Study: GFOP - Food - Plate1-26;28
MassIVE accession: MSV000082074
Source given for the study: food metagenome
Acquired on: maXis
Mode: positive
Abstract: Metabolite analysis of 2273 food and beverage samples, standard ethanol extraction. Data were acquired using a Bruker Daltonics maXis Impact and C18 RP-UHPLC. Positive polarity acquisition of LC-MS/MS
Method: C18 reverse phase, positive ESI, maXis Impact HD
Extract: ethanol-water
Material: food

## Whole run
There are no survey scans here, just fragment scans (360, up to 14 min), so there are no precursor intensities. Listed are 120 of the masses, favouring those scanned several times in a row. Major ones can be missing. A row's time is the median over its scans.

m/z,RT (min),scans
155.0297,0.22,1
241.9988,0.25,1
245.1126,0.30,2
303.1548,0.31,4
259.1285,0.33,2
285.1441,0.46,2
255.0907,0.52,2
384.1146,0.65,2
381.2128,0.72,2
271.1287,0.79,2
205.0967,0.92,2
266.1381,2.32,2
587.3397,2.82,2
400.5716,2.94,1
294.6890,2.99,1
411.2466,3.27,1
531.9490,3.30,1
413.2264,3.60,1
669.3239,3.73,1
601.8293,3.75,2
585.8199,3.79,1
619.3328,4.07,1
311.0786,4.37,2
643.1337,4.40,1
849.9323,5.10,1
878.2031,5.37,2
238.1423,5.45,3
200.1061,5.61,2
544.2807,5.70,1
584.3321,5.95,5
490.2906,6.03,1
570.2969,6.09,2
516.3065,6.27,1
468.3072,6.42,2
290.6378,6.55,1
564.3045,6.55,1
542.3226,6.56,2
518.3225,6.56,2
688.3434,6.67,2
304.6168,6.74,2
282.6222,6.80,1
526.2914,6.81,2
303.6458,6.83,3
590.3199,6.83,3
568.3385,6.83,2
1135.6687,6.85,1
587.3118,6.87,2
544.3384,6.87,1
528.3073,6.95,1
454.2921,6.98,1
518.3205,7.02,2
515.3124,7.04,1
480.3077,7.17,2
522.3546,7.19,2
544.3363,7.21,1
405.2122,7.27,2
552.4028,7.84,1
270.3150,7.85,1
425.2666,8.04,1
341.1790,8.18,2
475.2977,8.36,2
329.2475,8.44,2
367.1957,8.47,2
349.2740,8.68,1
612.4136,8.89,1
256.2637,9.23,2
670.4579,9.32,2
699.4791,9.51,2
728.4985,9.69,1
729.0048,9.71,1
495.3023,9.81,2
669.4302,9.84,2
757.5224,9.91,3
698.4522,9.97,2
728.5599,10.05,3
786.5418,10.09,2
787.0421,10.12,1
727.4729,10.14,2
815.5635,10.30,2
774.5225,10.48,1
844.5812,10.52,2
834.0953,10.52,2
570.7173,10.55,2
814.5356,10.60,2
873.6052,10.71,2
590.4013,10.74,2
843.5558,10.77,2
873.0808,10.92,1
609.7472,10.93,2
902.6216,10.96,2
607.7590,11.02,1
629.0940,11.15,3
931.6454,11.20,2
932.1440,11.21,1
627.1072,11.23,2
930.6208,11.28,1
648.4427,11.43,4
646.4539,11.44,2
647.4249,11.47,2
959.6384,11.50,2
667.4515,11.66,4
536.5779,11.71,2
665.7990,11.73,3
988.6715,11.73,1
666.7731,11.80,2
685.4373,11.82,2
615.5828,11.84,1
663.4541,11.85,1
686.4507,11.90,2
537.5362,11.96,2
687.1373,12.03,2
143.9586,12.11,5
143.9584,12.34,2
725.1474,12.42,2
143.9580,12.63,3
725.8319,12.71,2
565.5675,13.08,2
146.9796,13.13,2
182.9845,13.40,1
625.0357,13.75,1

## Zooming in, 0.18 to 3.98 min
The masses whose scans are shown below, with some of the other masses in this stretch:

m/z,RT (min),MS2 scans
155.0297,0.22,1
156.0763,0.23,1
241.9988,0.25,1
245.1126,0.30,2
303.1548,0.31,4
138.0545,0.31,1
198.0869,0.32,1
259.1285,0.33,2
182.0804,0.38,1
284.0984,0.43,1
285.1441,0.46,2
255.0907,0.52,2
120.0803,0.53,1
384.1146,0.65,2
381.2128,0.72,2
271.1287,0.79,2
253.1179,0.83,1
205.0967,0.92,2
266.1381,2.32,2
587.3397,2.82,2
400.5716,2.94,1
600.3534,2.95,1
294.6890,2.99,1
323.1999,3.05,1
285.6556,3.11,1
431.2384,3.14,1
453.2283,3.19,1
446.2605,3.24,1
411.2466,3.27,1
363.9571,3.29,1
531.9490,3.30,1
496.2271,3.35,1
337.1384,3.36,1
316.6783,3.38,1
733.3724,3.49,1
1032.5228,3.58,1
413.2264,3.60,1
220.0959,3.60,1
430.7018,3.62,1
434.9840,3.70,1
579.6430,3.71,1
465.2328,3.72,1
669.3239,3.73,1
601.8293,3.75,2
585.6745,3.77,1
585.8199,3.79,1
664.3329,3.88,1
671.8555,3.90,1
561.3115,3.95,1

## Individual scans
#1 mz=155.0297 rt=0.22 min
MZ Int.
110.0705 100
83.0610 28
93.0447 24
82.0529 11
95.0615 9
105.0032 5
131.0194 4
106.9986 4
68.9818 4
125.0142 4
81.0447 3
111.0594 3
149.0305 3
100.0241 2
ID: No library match. No formula scored well.

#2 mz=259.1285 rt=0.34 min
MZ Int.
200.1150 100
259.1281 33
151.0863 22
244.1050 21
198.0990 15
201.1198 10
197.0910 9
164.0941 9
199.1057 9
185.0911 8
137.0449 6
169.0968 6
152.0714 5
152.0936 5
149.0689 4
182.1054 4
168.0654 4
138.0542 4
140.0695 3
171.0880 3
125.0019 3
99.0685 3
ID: C11H19N2O5+; most likely C11H18N2O5 as [M+H]+. No structure assigned.
Possible structures for C11H18N2O5 [M+H]+ (probability):
- CNC1=C(OC)C(=NCC(=O)O)CC(O)(CO)C1 (in silico): 0.13
- COC1=C(N(C)CC(=O)O)CC(O)(CO)CC1=N (in silico): 0.03
- none of these: 0.84
Assigned peaks:
- 151.0863 = C8H11N2O+
- 169.0968 = C8H13N2O2+
- 185.0911 = C8H13N2O3+
- 197.0910 = C9H13N2O3+
- 198.0990 = C9H14N2O3+•
- 244.1050 = C10H16N2O5+•
- 259.1281 = precursor

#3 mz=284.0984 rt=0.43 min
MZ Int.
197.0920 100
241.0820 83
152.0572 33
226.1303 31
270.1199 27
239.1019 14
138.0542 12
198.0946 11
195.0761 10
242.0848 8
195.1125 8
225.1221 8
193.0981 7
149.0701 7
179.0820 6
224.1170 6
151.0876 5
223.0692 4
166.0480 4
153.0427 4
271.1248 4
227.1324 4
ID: C10H14N5O5+; most likely C10H13N5O5 as [M+H]+. No structure assigned.

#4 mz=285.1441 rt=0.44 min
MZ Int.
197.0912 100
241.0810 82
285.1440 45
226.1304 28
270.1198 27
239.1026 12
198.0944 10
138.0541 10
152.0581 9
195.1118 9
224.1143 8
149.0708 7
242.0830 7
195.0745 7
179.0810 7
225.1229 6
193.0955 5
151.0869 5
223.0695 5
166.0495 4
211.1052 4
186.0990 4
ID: Tentative: Palythene (C13H20N2O5, [M+H]+), CC=CNC1=C(OC)C(=NCC(=O)O)CC(O)(CO)C1, or a close isomer. The isomer CCC=NC1=C(OC)C(=NCC(=O)O)CC(O)(CO)C1 fits about as well.
Assigned peaks:
- 138.0541 = C7H8NO2+
- 179.0810 = C9H11N2O2+
- 195.1118 = C10H15N2O2+
- 197.0912 = C9H13N2O3+
- 226.1304 = C11H18N2O3+•
- 239.1026 = C11H15N2O4+
- 241.0810 = C10H13N2O5+
- 270.1198 = C12H18N2O5+•
- 285.1440 = precursor

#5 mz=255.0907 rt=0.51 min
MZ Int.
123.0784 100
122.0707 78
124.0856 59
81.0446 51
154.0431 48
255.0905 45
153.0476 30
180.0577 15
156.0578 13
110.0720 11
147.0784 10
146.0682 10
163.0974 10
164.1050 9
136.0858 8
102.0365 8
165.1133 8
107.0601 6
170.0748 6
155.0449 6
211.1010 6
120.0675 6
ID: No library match. No formula scored well. Mass differences fit C2H5NO2 to 180.0577. Small ions: 136.0858 C7H10N3+, 122.0707 C6H8N3+, 107.0601 C6H7N2+, 81.0446 C4H5N2+.

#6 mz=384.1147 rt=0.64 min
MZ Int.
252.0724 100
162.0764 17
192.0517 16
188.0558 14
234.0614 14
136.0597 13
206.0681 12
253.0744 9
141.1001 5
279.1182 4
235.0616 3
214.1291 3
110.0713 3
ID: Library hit: S-N6-succinyladenosine; C14H17N5O8; [M+H]+; O=C(O)CC(Nc1ncnc2c1ncn2C1OC(CO)C(O)C1O)C(=O)O.
Assigned peaks:
- 136.0597 = C4H10NO4+
- 188.0558 = C8H6N5O+
- 192.0517 = C7H6N5O2+
- 206.0681 = C10H10N2O3+•
- 234.0614 = C9H8N5O3+
- 252.0724 = C9H10N5O4+ from *n1cnc2c(NC(CC(=O)O)C(=O)O)ncnc21

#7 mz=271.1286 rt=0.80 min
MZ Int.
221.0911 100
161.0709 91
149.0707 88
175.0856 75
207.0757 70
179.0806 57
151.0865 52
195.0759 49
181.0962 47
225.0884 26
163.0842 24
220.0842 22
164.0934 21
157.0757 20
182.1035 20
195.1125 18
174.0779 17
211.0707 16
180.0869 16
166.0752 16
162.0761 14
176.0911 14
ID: Best ion formula, uncertain: C12H19N2O5+.
Assigned peaks:
- 149.0707 = C8H9N2O+
- 151.0865 = C8H11N2O+
- 157.0757 = C10H9N2+
- 161.0709 = C9H9N2O+
- 164.0934 = C9H12N2O+•
- 174.0779 = C10H10N2O+•
- 175.0856 = C10H11N2O+
- 179.0806 = C9H11N2O2+
- 181.0962 = C9H13N2O2+
- 182.1035 = C9H14N2O2+•
- 195.0759 = C9H11N2O3+
- 195.1125 = C10H15N2O2+
- 207.0757 = C10H11N2O3+
- 211.0707 = C9H11N2O4+
- 220.0842 = C11H12N2O3+•
- 221.0911 = C11H13N2O3+

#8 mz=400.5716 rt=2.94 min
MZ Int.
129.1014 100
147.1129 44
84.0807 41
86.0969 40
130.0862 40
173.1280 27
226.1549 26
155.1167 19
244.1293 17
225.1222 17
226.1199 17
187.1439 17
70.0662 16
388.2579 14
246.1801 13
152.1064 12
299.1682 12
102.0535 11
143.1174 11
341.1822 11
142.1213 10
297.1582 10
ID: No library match. No formula scored well. Small ions: 173.1280 C8H17N2O2+, 152.1064 C9H14NO+, 143.1174 C7H15N2O+, 130.0862 C6H12NO2+, 86.0969 C5H12N+, 84.0807 C5H10N+. Commonly read as 86.0969 (leucine or isoleucine immonium), 84.0807 (lysine or pipecolate immonium), though other structures fit.

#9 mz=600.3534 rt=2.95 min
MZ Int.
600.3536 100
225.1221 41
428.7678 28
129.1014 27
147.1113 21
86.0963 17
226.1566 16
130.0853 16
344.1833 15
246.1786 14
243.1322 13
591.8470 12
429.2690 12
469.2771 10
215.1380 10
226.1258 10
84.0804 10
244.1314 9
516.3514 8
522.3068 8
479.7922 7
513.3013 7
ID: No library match. No formula scored well. Mass differences fit C6H6 to 522.3068. Small ions: 86.0963 C5H12N+, 84.0804 C5H10N+. Commonly read as 86.0963 (leucine or isoleucine immonium), 84.0804 (lysine or pipecolate immonium), though other structures fit.

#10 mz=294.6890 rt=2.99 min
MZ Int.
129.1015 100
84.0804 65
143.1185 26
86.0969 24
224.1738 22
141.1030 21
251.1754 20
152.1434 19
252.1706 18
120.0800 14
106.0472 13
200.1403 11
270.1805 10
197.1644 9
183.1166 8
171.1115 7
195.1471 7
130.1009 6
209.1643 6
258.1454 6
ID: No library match. No formula scored well. Small ions: 84.0804 C5H10N+. Commonly read as 84.0804 (lysine or pipecolate immonium), though other structures fit.

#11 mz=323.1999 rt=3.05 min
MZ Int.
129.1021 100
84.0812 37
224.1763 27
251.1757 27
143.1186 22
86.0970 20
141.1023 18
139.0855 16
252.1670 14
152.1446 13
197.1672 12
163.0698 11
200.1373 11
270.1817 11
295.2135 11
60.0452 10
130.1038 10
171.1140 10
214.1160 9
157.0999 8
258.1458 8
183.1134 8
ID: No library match. No formula scored well. Small ions: 157.0999 C12H13+, 129.1021 C6H13N2O+, 84.0812 C5H10N+. Commonly read as 84.0812 (lysine or pipecolate immonium), though other structures fit.

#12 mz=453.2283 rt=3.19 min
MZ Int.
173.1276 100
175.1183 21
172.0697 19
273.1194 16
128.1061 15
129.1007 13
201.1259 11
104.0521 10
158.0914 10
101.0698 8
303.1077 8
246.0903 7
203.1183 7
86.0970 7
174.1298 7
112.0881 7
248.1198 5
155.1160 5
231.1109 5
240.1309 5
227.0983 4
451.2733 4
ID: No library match. No formula scored well. Small ions: 158.0914 C6H12N3O2+, 101.0698 C4H9N2O+.

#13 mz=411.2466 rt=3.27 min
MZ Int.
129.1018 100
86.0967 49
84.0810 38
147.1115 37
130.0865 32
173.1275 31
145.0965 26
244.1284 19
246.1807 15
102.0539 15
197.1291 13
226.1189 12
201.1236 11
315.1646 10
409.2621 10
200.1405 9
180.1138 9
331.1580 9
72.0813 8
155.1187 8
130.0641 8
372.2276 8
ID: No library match. No formula scored well. Small ions: 147.1115 C6H15N2O2+, 145.0965 C6H13N2O2+, 130.0865 C6H12NO2+, 130.0641 C9H8N+, 129.1018 C6H13N2O+, 102.0539 C4H8NO2+, 86.0967 C5H12N+, 84.0810 C5H10N+, 72.0813 C4H10N+. Commonly read as 86.0967 (leucine or isoleucine immonium), 84.0810 (lysine or pipecolate immonium), though other structures fit.

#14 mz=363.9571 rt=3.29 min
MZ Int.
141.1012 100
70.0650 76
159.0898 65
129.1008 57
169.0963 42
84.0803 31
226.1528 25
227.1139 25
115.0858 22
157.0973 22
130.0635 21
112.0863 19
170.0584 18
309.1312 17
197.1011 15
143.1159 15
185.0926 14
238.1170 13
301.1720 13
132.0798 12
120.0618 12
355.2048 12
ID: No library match. No formula scored well. Small ions: 132.0798 C9H10N+, 115.0858 C5H11N2O+, 112.0863 C5H10N3+, 84.0803 C5H10N+, 70.0650 C4H8N+. Commonly read as 84.0803 (lysine or pipecolate immonium), 70.0650 (proline immonium), though other structures fit.

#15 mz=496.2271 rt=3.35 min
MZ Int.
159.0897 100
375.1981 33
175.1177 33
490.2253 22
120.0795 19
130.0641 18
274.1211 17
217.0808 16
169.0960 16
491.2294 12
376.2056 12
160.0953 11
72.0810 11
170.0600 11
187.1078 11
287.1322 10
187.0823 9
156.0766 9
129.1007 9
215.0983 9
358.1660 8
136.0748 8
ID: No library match. No formula scored well. Small ions: 130.0641 C9H8N+, 72.0810 C4H10N+. Commonly read as 130.0641 (indole methylene), though other structures fit.

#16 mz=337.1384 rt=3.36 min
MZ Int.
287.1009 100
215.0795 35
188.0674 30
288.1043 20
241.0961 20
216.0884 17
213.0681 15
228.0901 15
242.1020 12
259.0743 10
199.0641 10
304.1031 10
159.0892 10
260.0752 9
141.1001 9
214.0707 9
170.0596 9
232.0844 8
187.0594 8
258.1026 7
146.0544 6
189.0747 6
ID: C16H21N2O6+; most likely C16H20N2O6 as [M+H]+. No structure assigned. This scan alone may not settle the call.
Possible structures for C16H20N2O6 [M+H]+ (probability):
- CC(=O)NC(CCC(=O)NC(Cc1ccccc1)C(=O)O)C(=O)O (in silico): 0.17
- none of these: 0.83
Assigned peaks:
- 170.0596 = C11H8NO+
- 187.0594 = C8H11O5+
- 189.0747 = C8H13O5+
- 214.0707 = C9H12NO5+
- 216.0884 = C12H12N2O2+•
- 241.0961 = C14H13N2O2+
- 242.1020 = C11H16NO5+
- 287.1009 = C15H15N2O4+

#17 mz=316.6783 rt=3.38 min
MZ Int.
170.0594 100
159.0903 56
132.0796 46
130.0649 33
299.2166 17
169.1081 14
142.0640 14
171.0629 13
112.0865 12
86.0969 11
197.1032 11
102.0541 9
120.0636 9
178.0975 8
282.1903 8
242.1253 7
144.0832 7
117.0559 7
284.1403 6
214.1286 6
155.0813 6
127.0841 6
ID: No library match. No formula scored well. Small ions: 112.0865 C5H10N3+, 102.0541 C4H8NO2+, 86.0969 C5H12N+.

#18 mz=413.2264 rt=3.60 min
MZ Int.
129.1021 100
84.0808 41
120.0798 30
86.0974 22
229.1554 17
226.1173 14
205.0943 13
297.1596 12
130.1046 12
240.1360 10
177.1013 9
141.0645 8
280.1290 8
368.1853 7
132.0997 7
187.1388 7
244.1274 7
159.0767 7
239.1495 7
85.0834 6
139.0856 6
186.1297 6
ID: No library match. Formula candidates: C19H30N6NaO3+, score 0.36. Small ions: 141.0645 C6H9N2O2+, 129.1021 C6H13N2O+, 120.0798 C8H10N+, 84.0808 C5H10N+. Commonly read as 120.0798 (phenylalanine immonium), 84.0808 (lysine or pipecolate immonium), though other structures fit.

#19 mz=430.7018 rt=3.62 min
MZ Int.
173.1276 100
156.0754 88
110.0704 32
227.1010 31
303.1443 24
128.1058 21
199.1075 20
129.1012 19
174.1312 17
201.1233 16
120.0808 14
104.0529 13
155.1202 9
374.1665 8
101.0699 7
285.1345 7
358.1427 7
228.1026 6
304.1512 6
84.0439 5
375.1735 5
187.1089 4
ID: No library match. No formula scored well. Small ions: 156.0754 C6H10N3O2+, 120.0808 C8H10N+, 110.0704 C5H8N3+, 101.0699 C4H9N2O+. Commonly read as 110.0704 (histidine immonium), though other structures fit.

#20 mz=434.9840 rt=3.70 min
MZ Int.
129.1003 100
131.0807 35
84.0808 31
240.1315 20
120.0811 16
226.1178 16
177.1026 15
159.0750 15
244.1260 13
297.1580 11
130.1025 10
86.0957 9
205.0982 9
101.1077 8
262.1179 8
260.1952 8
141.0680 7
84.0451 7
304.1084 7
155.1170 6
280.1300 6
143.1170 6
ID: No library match. No formula scored well. Small ions: 159.0750 C6H11N2O3+, 131.0807 C5H11N2O2+, 120.0811 C8H10N+, 101.1077 C5H13N2+, 86.0957 C5H12N+, 84.0808 C5H10N+. Commonly read as 120.0811 (phenylalanine immonium), 84.0808 (lysine or pipecolate immonium), though other structures fit.

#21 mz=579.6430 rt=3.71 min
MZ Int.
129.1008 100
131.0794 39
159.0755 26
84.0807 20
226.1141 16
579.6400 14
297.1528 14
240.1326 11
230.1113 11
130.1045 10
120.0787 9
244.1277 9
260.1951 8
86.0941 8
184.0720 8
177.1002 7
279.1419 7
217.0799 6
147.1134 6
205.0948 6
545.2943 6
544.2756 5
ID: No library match. No formula scored well. Small ions: 159.0755 C6H11N2O3+, 84.0807 C5H10N+. Commonly read as 84.0807 (lysine or pipecolate immonium), though other structures fit.

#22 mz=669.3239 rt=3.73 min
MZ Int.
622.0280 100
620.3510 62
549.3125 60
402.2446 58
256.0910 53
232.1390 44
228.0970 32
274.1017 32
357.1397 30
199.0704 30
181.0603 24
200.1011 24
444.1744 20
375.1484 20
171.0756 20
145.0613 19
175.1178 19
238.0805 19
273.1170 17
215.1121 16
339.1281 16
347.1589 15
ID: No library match. No formula scored well. Small ions: 171.0756 C7H11N2O3+.

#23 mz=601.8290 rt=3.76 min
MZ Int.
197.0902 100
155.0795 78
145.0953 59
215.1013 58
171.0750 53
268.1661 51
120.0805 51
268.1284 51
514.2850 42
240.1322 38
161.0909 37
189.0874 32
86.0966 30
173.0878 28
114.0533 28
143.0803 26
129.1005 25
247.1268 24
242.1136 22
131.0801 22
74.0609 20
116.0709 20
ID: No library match. No formula scored well. Small ions: 171.0750 C7H11N2O3+, 161.0909 C6H13N2O3+, 143.0803 C6H11N2O2+, 120.0805 C8H10N+, 116.0709 C5H10NO2+, 86.0966 C5H12N+. Commonly read as 120.0805 (phenylalanine immonium), 86.0966 (leucine or isoleucine immonium), though other structures fit.

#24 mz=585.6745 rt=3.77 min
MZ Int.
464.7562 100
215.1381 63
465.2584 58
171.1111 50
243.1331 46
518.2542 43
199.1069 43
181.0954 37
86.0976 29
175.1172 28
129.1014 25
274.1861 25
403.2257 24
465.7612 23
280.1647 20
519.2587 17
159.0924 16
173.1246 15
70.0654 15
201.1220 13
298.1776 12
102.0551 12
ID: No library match. No formula scored well. Small ions: 102.0551 C4H8NO2+, 70.0654 C4H8N+.

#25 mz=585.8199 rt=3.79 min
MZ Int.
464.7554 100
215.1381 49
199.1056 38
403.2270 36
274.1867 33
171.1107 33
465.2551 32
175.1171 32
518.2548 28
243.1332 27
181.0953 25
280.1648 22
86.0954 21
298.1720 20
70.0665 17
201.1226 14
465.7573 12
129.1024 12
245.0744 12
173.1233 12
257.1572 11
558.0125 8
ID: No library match. No formula scored well. Small ions: 129.1024 C6H13N2O+, 86.0954 C5H12N+. Commonly read as 86.0954 (leucine or isoleucine immonium), though other structures fit.

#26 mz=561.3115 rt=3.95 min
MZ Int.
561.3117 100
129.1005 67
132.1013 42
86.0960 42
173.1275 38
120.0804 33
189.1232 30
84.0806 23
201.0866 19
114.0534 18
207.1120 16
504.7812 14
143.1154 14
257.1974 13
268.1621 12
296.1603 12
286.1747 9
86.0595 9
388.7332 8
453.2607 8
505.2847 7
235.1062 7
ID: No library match. No formula scored well. Small ions: 120.0804 C8H10N+, 86.0960 C5H12N+, 86.0595 C4H8NO+, 84.0806 C5H10N+. Commonly read as 120.0804 (phenylalanine immonium), 86.0960 (leucine or isoleucine immonium), 84.0806 (lysine or pipecolate immonium), though other structures fit.

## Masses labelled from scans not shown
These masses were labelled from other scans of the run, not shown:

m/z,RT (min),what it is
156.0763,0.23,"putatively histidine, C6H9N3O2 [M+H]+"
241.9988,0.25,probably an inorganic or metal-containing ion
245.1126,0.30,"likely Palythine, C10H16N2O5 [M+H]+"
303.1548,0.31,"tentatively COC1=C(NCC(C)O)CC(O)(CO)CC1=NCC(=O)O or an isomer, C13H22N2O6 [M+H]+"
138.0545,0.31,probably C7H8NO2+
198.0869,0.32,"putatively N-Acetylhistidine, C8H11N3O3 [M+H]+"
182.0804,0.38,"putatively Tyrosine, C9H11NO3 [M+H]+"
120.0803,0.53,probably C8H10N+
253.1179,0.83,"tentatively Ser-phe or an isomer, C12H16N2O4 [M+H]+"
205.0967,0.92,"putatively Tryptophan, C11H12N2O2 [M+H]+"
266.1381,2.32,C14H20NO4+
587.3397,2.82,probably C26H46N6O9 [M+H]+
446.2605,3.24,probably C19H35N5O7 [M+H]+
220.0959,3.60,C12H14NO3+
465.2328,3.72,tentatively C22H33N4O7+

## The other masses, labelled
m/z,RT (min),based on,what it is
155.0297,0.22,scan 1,unassigned
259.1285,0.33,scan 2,probably C11H18N2O5 [M+H]+
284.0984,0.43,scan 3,probably C10H13N5O5 [M+H]+
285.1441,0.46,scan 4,"tentatively Palythene or an isomer, C13H20N2O5 [M+H]+"
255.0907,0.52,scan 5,unassigned
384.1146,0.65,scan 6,"putatively S-N6-succinyladenosine, C14H17N5O8 [M+H]+"
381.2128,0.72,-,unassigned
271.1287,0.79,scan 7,tentatively C12H19N2O5+
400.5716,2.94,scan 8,unassigned
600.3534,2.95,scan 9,unassigned
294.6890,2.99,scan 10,unassigned
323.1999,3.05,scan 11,unassigned
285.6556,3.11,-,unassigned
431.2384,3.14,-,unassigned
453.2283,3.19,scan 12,unassigned
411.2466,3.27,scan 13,unassigned
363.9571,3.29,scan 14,unassigned
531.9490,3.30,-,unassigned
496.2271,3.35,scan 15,unassigned
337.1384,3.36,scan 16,probably C16H20N2O6 [M+H]+
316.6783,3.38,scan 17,unassigned
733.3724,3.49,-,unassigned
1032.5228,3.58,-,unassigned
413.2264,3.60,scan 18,unassigned
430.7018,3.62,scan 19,unassigned
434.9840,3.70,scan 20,unassigned
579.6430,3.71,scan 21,unassigned
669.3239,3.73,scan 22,unassigned
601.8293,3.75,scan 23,unassigned
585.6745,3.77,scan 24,unassigned
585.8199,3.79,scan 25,unassigned
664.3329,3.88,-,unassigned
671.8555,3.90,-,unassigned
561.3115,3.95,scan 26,unassigned